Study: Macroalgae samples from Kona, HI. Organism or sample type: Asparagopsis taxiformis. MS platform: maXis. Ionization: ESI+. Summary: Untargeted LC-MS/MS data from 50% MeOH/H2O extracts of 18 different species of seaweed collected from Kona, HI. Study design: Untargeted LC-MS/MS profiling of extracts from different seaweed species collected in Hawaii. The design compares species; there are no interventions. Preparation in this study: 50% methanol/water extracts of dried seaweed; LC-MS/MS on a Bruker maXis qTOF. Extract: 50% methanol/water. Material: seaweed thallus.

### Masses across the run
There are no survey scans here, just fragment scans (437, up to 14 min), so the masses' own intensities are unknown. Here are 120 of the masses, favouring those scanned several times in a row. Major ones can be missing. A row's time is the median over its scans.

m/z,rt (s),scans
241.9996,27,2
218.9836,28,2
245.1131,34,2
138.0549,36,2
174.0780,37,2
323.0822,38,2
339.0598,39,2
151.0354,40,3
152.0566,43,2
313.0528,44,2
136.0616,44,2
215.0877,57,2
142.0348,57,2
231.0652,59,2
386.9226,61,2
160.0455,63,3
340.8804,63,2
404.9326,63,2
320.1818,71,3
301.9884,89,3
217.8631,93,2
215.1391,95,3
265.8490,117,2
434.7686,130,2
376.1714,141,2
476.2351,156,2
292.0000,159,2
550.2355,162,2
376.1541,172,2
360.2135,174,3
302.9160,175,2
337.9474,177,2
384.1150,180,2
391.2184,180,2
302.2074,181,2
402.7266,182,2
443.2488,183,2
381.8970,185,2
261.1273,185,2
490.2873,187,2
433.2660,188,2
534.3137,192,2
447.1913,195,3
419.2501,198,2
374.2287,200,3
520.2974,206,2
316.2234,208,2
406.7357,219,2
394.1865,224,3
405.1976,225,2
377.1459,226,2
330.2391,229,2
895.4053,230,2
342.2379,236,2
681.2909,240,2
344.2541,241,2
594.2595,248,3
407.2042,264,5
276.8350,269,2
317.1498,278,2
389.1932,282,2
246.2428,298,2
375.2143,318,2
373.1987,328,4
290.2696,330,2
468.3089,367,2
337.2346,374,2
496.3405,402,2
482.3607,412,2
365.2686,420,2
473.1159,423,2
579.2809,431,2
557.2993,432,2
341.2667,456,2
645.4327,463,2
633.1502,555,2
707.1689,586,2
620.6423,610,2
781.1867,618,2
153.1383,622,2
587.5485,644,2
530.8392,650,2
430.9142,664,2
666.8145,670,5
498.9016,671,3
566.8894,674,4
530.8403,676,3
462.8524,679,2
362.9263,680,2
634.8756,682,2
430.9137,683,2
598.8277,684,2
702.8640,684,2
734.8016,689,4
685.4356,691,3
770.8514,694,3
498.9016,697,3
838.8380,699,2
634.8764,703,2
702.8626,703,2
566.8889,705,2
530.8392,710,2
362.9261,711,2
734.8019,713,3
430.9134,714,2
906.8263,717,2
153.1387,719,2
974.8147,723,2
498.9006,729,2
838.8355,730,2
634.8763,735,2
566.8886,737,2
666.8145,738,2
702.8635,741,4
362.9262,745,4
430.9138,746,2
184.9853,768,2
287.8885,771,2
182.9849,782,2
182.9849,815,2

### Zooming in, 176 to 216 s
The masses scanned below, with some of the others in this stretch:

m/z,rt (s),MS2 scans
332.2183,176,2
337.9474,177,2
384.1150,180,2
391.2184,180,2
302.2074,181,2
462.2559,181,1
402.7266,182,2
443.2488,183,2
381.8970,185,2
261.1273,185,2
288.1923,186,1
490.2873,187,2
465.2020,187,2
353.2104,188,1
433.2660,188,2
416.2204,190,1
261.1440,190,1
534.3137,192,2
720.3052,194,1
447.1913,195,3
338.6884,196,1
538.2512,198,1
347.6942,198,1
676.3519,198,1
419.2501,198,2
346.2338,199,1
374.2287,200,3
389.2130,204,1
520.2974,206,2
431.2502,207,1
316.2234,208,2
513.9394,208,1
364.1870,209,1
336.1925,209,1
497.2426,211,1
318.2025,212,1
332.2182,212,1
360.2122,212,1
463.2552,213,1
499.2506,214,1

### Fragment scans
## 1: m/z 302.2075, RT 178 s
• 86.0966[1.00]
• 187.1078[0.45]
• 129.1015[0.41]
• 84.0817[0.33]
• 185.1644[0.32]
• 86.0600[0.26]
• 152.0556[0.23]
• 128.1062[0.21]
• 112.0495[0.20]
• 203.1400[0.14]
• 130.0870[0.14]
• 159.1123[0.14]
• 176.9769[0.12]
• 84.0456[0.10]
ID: Ion C14H28N3O4+, likely [M+H]+ of C14H27N3O4; structure open.
Peaks: m/z 84.0817 C5H10N+; m/z 86.0600 C4H8NO+; m/z 86.0966 C5H12N+; m/z 128.1062 C7H14NO+; m/z 129.1015 C6H13N2O+; m/z 130.0870 C6H12NO2+; m/z 159.1123 C7H15N2O2+; m/z 185.1644 C10H21N2O+; m/z 187.1078 C8H15N2O3+; m/z 203.1400 C9H19N2O3+ (C5H9NO lost)
Ranked candidates for C14H27N3O4 [M+H]+: CC(=O)NC(CC(C)C)C(=O)NC(CCCCN)C(=O)O 8%; CCC(C)C(NC(C)=O)C(=O)NC(CCCCN)C(=O)O (in silico) 6%; Val-Leu-Ala, CC(C)CC(NC(=O)C(N)C(C)C)C(=O)NC(C)C(=O)O 5%; Ala-Ile-Val, CCC(C)C(NC(=O)C(C)N)C(=O)NC(C(=O)O)C(C)C 4%; Ile-Val-Ala, CCC(C)C(N)C(=O)NC(C(=O)NC(C)C(=O)O)C(C)C 4%; not listed 73%

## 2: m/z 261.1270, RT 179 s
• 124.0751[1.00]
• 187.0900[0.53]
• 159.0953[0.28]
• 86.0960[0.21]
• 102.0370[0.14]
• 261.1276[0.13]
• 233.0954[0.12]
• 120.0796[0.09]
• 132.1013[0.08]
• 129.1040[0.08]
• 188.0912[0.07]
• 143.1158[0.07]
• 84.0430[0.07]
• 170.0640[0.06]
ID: Tentative composition C11H21N2O3S+. Likely class: Carboxylic acids and derivatives.
Peaks: m/z 86.0960 C5H12N+; m/z 102.0370 C4H8NS+; m/z 124.0751 C7H10NO+; m/z 132.1013 C6H14NO2+; m/z 159.0953 C7H15N2S+; m/z 170.0640 C8H12NOS+ (C3H9NO2 lost); m/z 187.0900 C8H15N2OS+ (C3H6O2 lost); m/z 233.0954 C9H17N2O3S+ (C2H4 lost); m/z 261.1276 precursor

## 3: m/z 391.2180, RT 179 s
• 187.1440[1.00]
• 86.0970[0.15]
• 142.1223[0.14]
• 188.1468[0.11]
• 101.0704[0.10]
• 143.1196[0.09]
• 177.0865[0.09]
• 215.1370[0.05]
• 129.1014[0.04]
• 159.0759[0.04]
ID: Ion C16H31N4O7+, likely [M+H]+ of C16H30N4O7; structure open. Likely class: Polypeptides.
Peaks: m/z 86.0970 C5H12N+; m/z 101.0704 C4H9N2O+; m/z 142.1223 C8H16NO+; m/z 159.0759 C6H11N2O3+; m/z 177.0865 C6H13N2O4+; m/z 187.1440 C9H19N2O2+

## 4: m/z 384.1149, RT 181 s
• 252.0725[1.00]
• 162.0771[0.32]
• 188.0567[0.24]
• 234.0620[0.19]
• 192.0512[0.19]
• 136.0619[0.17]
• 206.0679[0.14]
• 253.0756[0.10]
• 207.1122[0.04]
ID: S-N6-succinyladenosine, C14H17N5O8, [M+H]+, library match (level 2). SMILES n1(C2OC(CO)C(O)C2O)cnc2c(NC(CC(=O)O)C(=O)O)ncnc21. Belongs to Nucleosides, nucleotides, and analogues > Purine nucleosides.
Peaks: m/z 136.0619 C5H6N5+ protonated adenine; m/z 206.0679 C8H8N5O2+

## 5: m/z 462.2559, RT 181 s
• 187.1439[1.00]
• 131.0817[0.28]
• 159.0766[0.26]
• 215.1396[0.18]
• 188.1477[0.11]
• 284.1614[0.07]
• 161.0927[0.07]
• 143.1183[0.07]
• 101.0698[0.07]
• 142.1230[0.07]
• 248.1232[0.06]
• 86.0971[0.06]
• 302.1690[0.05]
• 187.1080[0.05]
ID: By mass alone: 161.0927 C6H13N2O3+, 159.0766 C6H11N2O3+, 143.1183 C7H15N2O+, 142.1230 C8H16NO+, 131.0817 C5H11N2O2+, 86.0971 C5H12N+. Formula: undetermined. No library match.

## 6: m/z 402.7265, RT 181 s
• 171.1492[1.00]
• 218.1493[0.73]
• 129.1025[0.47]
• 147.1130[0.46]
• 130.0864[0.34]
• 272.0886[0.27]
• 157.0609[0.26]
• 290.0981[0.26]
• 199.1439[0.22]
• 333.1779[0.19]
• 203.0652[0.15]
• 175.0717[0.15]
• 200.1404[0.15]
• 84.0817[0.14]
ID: By mass alone: 171.1492 C9H19N2O+, 157.0609 C6H9N2O3+, 147.1130 C6H15N2O2+, 130.0864 C6H12NO2+, 129.1025 C6H13N2O+. Formula: undetermined. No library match.

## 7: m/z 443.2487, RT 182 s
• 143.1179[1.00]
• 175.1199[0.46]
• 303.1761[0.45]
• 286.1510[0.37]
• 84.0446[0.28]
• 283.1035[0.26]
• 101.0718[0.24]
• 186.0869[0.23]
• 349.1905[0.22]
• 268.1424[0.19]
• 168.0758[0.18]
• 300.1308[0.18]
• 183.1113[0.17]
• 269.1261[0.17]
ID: By mass alone: 143.1179 C7H15N2O+, 84.0446 C4H6NO+. Often a marker: 84.0446 (glutamate or glutamine fragment); isomers are possible. Formula: undetermined. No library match.

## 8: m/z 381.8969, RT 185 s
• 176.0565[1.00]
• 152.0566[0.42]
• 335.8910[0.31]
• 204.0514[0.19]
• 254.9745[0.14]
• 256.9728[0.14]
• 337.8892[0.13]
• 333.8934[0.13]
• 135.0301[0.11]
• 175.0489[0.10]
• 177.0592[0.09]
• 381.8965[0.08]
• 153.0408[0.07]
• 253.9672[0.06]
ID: Neutral losses: CH2O2 to 335.8910, CH4S to 333.8934. By mass alone: 135.0301 C5H3N4O+. Formula: undetermined. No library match.

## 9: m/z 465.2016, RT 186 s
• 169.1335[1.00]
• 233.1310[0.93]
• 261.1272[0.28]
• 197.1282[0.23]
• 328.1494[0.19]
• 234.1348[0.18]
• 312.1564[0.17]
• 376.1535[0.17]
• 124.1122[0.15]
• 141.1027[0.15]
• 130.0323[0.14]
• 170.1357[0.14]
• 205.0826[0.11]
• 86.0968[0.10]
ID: Ion C18H33N4O8S+, likely [M+H]+ of C18H32N4O8S; structure open.
Peaks: m/z 86.0968 C5H12N+; m/z 124.1122 C8H14N+; m/z 130.0323 C5H8NOS+; m/z 141.1027 C7H13N2O+; m/z 169.1335 C9H17N2O+; m/z 197.1282 C10H17N2O2+; m/z 205.0826 C7H13N2O5+; m/z 261.1272 C11H21N2O3S+; m/z 312.1564 C14H22N3O5+; m/z 376.1535 C15H26N3O6S+ (C3H7NO2 lost)

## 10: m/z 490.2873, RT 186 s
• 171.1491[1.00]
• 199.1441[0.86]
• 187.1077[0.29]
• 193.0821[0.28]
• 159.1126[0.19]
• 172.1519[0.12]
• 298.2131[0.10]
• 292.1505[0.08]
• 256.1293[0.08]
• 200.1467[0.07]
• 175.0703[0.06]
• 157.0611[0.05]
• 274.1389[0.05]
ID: Tentative composition C21H40N5O8+. The call may need more than this one scan.
Peaks: m/z 157.0611 C6H9N2O3+; m/z 159.1126 C7H15N2O2+; m/z 171.1491 C9H19N2O+; m/z 187.1077 C8H15N2O3+; m/z 193.0821 C6H13N2O5+; m/z 199.1441 C10H19N2O2+; m/z 256.1293 C11H18N3O4+; m/z 292.1505 C11H22N3O6+; m/z 298.2131 C15H28N3O3+

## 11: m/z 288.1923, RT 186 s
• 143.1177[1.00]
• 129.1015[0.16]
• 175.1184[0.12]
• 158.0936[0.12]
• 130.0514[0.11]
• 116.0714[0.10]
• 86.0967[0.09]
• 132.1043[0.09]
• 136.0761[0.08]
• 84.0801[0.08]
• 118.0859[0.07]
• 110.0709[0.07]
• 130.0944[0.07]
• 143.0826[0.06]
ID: Ion C13H26N3O4+, likely [M+H]+ of C13H25N3O4; structure open.
Peaks: m/z 84.0801 C5H10N+; m/z 86.0967 C5H12N+; m/z 110.0709 C5H8N3+; m/z 116.0714 C5H10NO2+; m/z 118.0859 C5H12NO2+; m/z 129.1015 C6H13N2O+; m/z 136.0761 C8H10NO+; m/z 143.0826 C6H11N2O2+; m/z 143.1177 C7H15N2O+
Ranked candidates for C13H25N3O4 [M+H]+: Gly-Ile-Val, CCC(C)C(NC(=O)CN)C(=O)NC(C(=O)O)C(C)C 8%; Gly-Leu-Val, CC(C)CC(NC(=O)CN)C(=O)NC(C(=O)O)C(C)C 5%; Leu-Gly-Val, CC(C)CC(N)C(=O)NCC(=O)NC(C(=O)O)C(C)C 4%; not listed 83%

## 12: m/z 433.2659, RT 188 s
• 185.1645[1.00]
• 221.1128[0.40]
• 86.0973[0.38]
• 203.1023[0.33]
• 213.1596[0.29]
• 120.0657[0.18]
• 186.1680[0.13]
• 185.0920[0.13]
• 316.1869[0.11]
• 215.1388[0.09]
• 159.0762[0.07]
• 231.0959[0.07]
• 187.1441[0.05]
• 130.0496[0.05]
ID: Ion C19H37N4O7+, likely [M+H]+ of C19H36N4O7; structure open. Likely class: Polypeptides.
Peaks: m/z 86.0973 C5H12N+; m/z 120.0657 C4H10NO3+; m/z 130.0496 C5H8NO3+; m/z 159.0762 C6H11N2O3+; m/z 185.0920 C8H13N2O3+; m/z 185.1645 C10H21N2O+; m/z 187.1441 C9H19N2O2+; m/z 203.1023 C8H15N2O4+; m/z 213.1596 C11H21N2O2+; m/z 215.1388 C10H19N2O3+; m/z 221.1128 C8H17N2O5+; m/z 316.1869 C14H26N3O5+

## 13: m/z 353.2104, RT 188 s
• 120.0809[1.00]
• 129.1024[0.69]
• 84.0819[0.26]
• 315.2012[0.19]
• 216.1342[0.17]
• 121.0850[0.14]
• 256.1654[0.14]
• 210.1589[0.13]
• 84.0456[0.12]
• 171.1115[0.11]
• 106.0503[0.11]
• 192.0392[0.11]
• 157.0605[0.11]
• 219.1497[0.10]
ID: By mass alone: 129.1024 C6H13N2O+, 120.0809 C8H10N+, 106.0503 C3H8NO3+. Often a marker: 120.0809 (phenylalanine immonium); isomers are possible. Formula: undetermined. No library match.

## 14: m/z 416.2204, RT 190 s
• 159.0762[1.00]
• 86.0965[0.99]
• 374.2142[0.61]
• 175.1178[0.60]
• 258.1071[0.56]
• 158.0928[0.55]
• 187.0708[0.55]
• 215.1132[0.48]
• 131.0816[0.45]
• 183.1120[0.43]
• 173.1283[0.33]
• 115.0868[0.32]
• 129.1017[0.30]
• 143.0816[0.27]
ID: By mass alone: 159.0762 C6H11N2O3+, 158.0928 C6H12N3O2+, 143.0816 C6H11N2O2+, 131.0816 C5H11N2O2+, 115.0868 C5H11N2O+, 86.0965 C5H12N+. Formula: undetermined. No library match.

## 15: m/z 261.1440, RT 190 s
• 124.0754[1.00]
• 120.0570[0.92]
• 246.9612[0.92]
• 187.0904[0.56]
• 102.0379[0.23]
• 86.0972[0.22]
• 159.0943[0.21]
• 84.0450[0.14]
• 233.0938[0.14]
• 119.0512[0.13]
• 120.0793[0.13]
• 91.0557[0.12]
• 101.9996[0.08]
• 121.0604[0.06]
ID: The ion is C11H21N2O5+. This scan alone may not settle the call.

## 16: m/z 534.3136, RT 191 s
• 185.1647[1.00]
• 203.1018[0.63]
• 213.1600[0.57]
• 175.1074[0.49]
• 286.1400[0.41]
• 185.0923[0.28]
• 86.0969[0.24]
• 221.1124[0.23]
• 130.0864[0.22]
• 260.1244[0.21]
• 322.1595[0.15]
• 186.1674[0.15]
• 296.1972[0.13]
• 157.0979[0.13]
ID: Ion C23H44N5O9+, likely [M+H]+ of C23H43N5O9; structure open.
Peaks: m/z 86.0969 C5H12N+; m/z 130.0864 C6H12NO2+; m/z 157.0979 C7H13N2O2+; m/z 175.1074 C7H15N2O3+; m/z 185.0923 C8H13N2O3+; m/z 185.1647 C10H21N2O+; m/z 213.1600 C11H21N2O2+; m/z 260.1244 C10H18N3O5+; m/z 286.1400 C12H20N3O5+; m/z 296.1972 C15H26N3O3+
Ranked candidates for C23H43N5O9 [M+H]+: CC(C)CC(NC(=O)C(N)C(C)C)C(=O)NC(C(=O)NC(C(=O)NC(C(=O)O)C(C)O)C(C)O)C(C)O (in silico) 9%; CCC(C)C(NC(=O)C(N)C(C)C)C(=O)NC(C(=O)NC(C(=O)NC(C(=O)O)C(C)O)C(C)O)C(C)O (in silico) 3%; not listed 88%

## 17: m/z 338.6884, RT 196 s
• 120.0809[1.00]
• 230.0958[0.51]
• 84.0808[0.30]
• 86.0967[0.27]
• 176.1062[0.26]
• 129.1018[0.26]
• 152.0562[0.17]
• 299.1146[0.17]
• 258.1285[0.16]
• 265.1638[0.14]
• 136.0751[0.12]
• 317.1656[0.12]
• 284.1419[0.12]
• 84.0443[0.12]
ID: By mass alone: 120.0809 C8H10N+, 86.0967 C5H12N+, 84.0808 C5H10N+, 84.0443 C4H6NO+. Often a marker: 120.0809 (phenylalanine immonium), 86.0967 (leucine or isoleucine immonium), 84.0808 (lysine or pipecolate immonium); isomers are possible. Formula: undetermined. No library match.

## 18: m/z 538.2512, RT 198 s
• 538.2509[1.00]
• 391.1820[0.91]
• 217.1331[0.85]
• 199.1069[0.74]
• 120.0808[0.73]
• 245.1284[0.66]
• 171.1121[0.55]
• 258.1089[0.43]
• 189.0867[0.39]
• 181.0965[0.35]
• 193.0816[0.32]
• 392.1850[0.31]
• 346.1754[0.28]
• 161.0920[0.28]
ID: Tentative composition C24H36N5O9+.
Peaks: m/z 120.0808 C8H10N+; m/z 161.0920 C6H13N2O3+; m/z 189.0867 C7H13N2O4+; m/z 193.0816 C6H13N2O5+; m/z 199.1069 C7H13N5O2+•; m/z 217.1331 C13H17N2O+; m/z 245.1284 C14H17N2O2+; m/z 258.1089 C10H16N3O5+; m/z 346.1754 C18H24N3O4+; m/z 391.1820 C15H27N4O8+; m/z 538.2509 precursor

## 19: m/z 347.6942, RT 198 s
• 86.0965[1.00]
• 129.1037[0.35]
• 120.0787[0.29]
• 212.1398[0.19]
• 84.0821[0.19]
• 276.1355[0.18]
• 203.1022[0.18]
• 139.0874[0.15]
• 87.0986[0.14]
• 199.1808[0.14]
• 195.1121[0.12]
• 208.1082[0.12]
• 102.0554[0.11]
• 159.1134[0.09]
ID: By mass alone: 139.0874 C7H11N2O+, 102.0554 C4H8NO2+, 86.0965 C5H12N+. Often a marker: 86.0965 (leucine or isoleucine immonium); isomers are possible. Formula: undetermined. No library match.

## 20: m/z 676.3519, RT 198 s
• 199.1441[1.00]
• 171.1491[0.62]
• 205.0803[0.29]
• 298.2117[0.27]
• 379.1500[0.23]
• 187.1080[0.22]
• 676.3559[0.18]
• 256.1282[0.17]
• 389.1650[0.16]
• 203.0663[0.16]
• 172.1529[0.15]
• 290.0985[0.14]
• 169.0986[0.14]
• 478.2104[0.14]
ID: Formula: undetermined. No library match.

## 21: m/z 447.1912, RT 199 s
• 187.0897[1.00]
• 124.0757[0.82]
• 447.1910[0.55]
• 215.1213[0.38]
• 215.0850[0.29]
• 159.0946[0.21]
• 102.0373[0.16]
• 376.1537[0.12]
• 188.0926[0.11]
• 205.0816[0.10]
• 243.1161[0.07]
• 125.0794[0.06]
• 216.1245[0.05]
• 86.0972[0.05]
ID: Tentative composition C18H31N4O7S+. This ion alone may not settle the call.
Peaks: m/z 86.0972 C5H12N+; m/z 102.0373 C4H8NS+; m/z 124.0757 C7H10NO+; m/z 159.0946 C7H15N2S+; m/z 187.0897 C8H15N2OS+; m/z 205.0816 C7H13N2O5+; m/z 215.1213 C10H19N2OS+; m/z 243.1161 C11H19N2O2S+; m/z 376.1537 C15H26N3O6S+ (C3H5NO lost); m/z 447.1910 precursor

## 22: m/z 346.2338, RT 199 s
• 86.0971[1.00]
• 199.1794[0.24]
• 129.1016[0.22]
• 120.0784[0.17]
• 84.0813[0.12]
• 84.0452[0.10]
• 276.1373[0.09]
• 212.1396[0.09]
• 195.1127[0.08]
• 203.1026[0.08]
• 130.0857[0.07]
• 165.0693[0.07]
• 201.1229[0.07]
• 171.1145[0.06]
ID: By mass alone: 86.0971 C5H12N+, 84.0813 C5H10N+, 84.0452 C4H6NO+. Often a marker: 86.0971 (leucine or isoleucine immonium); isomers are possible. Formula: undetermined. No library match.

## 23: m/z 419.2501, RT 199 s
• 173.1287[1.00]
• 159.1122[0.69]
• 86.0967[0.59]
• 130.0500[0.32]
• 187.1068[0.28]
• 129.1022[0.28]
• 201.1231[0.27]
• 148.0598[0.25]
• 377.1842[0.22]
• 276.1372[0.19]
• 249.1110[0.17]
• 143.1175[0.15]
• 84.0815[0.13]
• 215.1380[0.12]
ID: Ion C18H35N4O7+, likely [M+H]+ of C18H34N4O7; structure open. This scan alone may not settle the call.
Peaks: m/z 84.0815 C5H10N+; m/z 86.0967 C5H12N+; m/z 129.1022 C6H13N2O+; m/z 130.0500 C5H8NO3+; m/z 143.1175 C7H15N2O+; m/z 159.1122 C7H15N2O2+; m/z 173.1287 C8H17N2O2+; m/z 201.1231 C9H17N2O3+

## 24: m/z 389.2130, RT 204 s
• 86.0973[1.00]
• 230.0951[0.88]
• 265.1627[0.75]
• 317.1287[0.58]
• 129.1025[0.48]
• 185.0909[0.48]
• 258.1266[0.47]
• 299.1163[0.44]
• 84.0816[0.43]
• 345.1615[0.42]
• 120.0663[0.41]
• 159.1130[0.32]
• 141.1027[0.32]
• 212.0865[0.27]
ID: By mass alone: 159.1130 C7H15N2O2+, 141.1027 C7H13N2O+, 129.1025 C6H13N2O+, 120.0663 C4H10NO3+. Formula: undetermined. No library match.

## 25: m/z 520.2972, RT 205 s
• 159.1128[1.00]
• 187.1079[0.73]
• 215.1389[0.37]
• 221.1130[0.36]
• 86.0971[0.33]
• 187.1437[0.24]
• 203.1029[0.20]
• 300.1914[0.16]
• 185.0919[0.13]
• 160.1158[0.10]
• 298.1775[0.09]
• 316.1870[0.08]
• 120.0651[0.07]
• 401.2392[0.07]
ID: By mass alone: 159.1128 C7H15N2O2+, 86.0971 C5H12N+. Ranked ion formulas (unconfirmed): C22H42N5O9+, score 0.17. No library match.

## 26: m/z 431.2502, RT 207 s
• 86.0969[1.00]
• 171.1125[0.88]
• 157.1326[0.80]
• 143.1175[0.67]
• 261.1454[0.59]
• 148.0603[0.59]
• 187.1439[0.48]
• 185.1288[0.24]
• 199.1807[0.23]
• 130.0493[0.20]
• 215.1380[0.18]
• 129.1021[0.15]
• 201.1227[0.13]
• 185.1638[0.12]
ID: Ion C19H35N4O7+, likely [M+H]+ of C19H34N4O7; structure open. Likely class: Polypeptides.
Peaks: m/z 86.0969 C5H12N+; m/z 129.1021 C6H13N2O+; m/z 130.0493 C5H8NO3+; m/z 143.1175 C7H15N2O+; m/z 148.0603 C5H10NO4+; m/z 171.1125 C8H15N2O2+; m/z 185.1288 C9H17N2O2+; m/z 187.1439 C9H19N2O2+; m/z 199.1807 C11H23N2O+; m/z 261.1454 C11H21N2O5+

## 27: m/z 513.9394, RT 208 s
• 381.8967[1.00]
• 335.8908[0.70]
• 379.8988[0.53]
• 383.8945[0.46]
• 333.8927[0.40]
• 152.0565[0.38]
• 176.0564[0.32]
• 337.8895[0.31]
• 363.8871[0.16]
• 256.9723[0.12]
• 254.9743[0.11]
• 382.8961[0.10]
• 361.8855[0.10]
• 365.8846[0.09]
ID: Likely inorganic or metal-containing ion.

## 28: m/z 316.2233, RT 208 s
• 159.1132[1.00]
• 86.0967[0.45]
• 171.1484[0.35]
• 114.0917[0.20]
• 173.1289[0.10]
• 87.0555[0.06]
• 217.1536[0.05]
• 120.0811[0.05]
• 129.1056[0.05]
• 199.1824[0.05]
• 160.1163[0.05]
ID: Ion C15H30N3O4+, likely [M+H]+ of C15H29N3O4; structure open.
Peaks: m/z 86.0967 C5H12N+; m/z 87.0555 C3H7N2O+; m/z 114.0917 C6H12NO+; m/z 120.0811 C8H10N+; m/z 159.1132 C7H15N2O2+; m/z 173.1289 C8H17N2O2+

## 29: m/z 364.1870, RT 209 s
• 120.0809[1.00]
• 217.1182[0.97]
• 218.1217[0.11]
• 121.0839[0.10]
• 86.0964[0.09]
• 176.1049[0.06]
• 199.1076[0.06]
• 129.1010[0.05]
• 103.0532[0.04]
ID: Ion C18H26N3O5+, likely [M+H]+ of C18H25N3O5; structure open.
Peaks: m/z 86.0964 C5H12N+; m/z 120.0809 C8H10N+; m/z 199.1076 C9H15N2O3+; m/z 217.1182 C9H17N2O4+
Ranked candidates for C18H25N3O5 [M+H]+: Phe-Pro-Thr, CC(O)C(NC(=O)C1CCCN1C(=O)C(N)Cc1ccccc1)C(=O)O 49%; Phe-Thr-Pro, CC(O)C(NC(=O)C(N)Cc1ccccc1)C(=O)N1CCCC1C(=O)O 3%; not listed 48%

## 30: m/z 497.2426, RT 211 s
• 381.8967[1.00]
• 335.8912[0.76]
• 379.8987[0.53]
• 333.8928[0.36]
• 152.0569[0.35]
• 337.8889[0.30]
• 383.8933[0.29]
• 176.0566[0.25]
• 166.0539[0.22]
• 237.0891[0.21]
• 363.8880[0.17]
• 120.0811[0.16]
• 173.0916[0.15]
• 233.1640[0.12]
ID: By mass alone: 120.0811 C8H10N+. Often a marker: 120.0811 (phenylalanine immonium); isomers are possible. Formula: undetermined. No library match.

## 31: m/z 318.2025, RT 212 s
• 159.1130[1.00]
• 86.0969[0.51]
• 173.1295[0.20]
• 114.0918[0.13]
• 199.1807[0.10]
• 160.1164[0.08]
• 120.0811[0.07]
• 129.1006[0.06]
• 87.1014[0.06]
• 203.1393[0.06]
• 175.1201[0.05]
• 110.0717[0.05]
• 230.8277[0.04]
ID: Ion C14H28N3O5+, likely [M+H]+ of C14H27N3O5; structure open. Likely class: Carboxylic acids and derivatives.
Peaks: m/z 86.0969 C5H12N+; m/z 110.0717 C5H8N3+; m/z 114.0918 C6H12NO+; m/z 120.0811 C8H10N+; m/z 159.1130 C7H15N2O2+; m/z 173.1295 C8H17N2O2+; m/z 199.1807 C11H23N2O+; m/z 203.1393 C9H19N2O3+
Ranked candidates for C14H27N3O5 [M+H]+: Ser-Val-Ile, CCC(C)C(NC(=O)C(NC(=O)C(N)CO)C(C)C)C(=O)O 20%; Ser-Val-Leu, CC(C)CC(NC(=O)C(NC(=O)C(N)CO)C(C)C)C(=O)O 15%; Ser-Leu-Val, CC(C)CC(NC(=O)C(N)CO)C(=O)NC(C(=O)O)C(C)C 7%; not listed 58%

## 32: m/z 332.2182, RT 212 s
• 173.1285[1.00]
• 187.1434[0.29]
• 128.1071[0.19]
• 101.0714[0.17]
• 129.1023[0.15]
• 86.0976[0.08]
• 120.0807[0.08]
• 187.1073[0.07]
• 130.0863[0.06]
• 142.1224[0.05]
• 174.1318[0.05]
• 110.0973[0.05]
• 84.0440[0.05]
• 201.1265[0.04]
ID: Ion C15H30N3O5+, likely [M+H]+ of C15H29N3O5; structure open.
Peaks: m/z 84.0440 C4H6NO+; m/z 86.0976 C5H12N+; m/z 101.0714 C4H9N2O+; m/z 110.0973 C7H12N+; m/z 120.0807 C8H10N+; m/z 128.1071 C7H14NO+; m/z 129.1023 C6H13N2O+; m/z 130.0863 C6H12NO2+; m/z 142.1224 C8H16NO+; m/z 173.1285 C8H17N2O2+; m/z 187.1073 C8H15N2O3+
Ranked candidates for C15H29N3O5 [M+H]+: Thr-Val-Ile, CCC(C)C(NC(=O)C(NC(=O)C(N)C(C)O)C(C)C)C(=O)O 13%; Thr-Val-Leu, CC(C)CC(NC(=O)C(NC(=O)C(N)C(C)O)C(C)C)C(=O)O 11%; not listed 76%

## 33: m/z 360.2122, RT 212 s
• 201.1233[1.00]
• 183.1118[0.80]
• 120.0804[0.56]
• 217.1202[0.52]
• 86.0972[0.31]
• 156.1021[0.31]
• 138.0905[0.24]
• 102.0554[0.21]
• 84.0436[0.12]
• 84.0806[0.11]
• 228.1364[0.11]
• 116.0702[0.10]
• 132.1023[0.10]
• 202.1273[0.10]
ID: Ion C16H30N3O6+, likely [M+H]+ of C16H29N3O6; structure open.
Peaks: m/z 84.0436 C4H6NO+; m/z 84.0806 C5H10N+; m/z 86.0972 C5H12N+; m/z 102.0554 C4H8NO2+; m/z 116.0702 C5H10NO2+; m/z 120.0804 C8H10N+; m/z 132.1023 C6H14NO2+; m/z 156.1021 C8H14NO2+; m/z 201.1233 C9H17N2O3+

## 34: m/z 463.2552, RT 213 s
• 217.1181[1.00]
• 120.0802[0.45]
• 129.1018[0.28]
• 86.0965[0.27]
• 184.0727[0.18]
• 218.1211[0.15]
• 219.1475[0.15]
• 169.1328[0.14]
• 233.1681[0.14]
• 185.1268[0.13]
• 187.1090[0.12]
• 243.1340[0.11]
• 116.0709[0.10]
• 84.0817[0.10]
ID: Tentative composition C23H35N4O6+.
Peaks: m/z 84.0817 C5H10N+; m/z 86.0965 C5H12N+; m/z 116.0709 C5H10NO2+; m/z 120.0802 C8H10N+; m/z 129.1018 C6H13N2O+; m/z 187.1090 C8H15N2O3+; m/z 217.1181 C9H17N2O4+; m/z 243.1340 C11H19N2O4+

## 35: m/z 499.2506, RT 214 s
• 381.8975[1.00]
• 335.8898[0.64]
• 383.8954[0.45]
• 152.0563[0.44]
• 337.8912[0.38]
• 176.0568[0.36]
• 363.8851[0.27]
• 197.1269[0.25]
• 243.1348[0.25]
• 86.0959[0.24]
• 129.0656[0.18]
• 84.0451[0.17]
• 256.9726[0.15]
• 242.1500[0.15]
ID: By mass alone: 129.0656 C5H9N2O2+, 84.0451 C4H6NO+. Often a marker: 84.0451 (glutamate or glutamine fragment); isomers are possible. Formula: undetermined. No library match.

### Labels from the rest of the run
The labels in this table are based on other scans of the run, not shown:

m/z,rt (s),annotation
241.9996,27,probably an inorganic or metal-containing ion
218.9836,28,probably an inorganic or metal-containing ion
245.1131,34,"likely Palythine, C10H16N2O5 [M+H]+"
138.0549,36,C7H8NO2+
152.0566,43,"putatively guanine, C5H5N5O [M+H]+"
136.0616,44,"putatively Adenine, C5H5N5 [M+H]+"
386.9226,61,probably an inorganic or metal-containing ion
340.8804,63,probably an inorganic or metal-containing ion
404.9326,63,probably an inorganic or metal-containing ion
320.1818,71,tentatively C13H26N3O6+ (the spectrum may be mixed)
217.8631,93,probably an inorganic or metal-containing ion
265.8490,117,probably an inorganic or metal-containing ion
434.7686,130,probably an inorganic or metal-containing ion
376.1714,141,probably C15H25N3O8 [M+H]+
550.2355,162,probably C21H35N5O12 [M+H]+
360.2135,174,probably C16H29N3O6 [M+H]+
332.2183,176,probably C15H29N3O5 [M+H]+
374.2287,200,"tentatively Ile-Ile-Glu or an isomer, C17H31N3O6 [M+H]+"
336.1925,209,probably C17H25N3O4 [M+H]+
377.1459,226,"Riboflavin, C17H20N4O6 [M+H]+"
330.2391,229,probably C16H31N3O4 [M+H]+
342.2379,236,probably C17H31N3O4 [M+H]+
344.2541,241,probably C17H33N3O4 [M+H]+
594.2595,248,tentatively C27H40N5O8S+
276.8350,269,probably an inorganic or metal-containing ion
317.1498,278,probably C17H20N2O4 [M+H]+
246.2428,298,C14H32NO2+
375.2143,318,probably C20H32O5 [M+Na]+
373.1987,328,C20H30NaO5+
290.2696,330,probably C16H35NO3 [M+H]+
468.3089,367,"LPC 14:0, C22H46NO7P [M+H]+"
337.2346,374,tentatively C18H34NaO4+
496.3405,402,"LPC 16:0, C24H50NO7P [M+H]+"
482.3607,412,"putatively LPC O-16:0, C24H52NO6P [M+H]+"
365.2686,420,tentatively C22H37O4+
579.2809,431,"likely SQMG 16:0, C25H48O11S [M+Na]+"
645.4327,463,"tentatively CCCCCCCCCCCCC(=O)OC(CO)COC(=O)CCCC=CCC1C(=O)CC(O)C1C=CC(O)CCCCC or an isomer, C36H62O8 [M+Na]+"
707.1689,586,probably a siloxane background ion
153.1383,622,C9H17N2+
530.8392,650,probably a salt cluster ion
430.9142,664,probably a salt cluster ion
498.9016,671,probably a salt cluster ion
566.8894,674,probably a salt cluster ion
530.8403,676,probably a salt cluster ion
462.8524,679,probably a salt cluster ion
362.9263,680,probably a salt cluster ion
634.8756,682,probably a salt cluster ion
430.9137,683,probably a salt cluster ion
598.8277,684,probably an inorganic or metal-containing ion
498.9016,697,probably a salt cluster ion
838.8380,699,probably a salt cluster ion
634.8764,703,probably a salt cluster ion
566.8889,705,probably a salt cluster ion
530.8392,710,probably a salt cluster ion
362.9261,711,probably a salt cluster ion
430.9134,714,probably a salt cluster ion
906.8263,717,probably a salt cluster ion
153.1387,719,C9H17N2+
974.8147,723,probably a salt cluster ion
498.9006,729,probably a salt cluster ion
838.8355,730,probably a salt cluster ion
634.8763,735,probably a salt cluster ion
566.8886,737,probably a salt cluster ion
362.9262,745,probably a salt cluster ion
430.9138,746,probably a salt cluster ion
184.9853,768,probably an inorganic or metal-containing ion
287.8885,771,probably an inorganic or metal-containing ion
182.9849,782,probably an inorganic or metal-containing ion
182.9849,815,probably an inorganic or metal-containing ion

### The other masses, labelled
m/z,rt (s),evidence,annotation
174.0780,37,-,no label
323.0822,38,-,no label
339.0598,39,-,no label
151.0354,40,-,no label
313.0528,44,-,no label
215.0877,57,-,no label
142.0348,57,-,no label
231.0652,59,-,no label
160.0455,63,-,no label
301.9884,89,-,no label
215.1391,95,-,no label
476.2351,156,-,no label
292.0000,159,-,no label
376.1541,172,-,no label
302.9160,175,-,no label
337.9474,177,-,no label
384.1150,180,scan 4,"putatively S-N6-succinyladenosine, C14H17N5O8 [M+H]+"
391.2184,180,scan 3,probably C16H30N4O7 [M+H]+
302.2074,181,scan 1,probably C14H27N3O4 [M+H]+
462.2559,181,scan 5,no label
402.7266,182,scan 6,no label
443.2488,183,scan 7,no label
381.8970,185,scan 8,no label
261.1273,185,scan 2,tentatively C11H21N2O3S+
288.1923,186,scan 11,probably C13H25N3O4 [M+H]+
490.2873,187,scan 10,tentatively C21H40N5O8+
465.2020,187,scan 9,probably C18H32N4O8S [M+H]+
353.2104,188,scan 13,no label
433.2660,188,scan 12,probably C19H36N4O7 [M+H]+
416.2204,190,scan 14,no label
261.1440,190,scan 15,probably C11H21N2O5+
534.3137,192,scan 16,probably C23H43N5O9 [M+H]+
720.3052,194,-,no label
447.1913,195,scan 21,tentatively C18H31N4O7S+
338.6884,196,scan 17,no label
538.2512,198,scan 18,tentatively C24H36N5O9+
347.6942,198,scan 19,no label
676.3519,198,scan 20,no label
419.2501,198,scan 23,probably C18H34N4O7 [M+H]+
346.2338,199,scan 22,no label
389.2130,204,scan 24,no label
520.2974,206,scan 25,no label
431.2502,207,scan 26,probably C19H34N4O7 [M+H]+
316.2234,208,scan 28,probably C15H29N3O4 [M+H]+
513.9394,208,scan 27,probably an inorganic or metal-containing ion
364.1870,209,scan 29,probably C18H25N3O5 [M+H]+
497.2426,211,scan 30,no label
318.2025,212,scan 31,probably C14H27N3O5 [M+H]+
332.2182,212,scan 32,probably C15H29N3O5 [M+H]+
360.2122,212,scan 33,probably C16H29N3O6 [M+H]+
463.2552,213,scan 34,tentatively C23H35N4O6+
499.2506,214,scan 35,no label
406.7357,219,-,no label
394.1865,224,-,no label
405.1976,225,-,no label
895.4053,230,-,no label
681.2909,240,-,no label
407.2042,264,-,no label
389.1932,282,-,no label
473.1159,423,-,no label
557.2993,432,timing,probably [M+H]+ of the molecule that gives 579.2809 (likely SQMG 16:0)
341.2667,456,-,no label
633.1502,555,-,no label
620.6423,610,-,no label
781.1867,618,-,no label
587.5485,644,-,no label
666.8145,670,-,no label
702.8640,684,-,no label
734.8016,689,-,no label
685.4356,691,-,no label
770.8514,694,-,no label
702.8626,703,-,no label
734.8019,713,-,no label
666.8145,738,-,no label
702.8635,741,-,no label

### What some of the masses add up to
- At 431 s, 2 masses probably come from one molecule, likely SQMG 16:0 (C25H48O11S): 579.2809 [M+Na]+ and 557.2993 [M+H]+.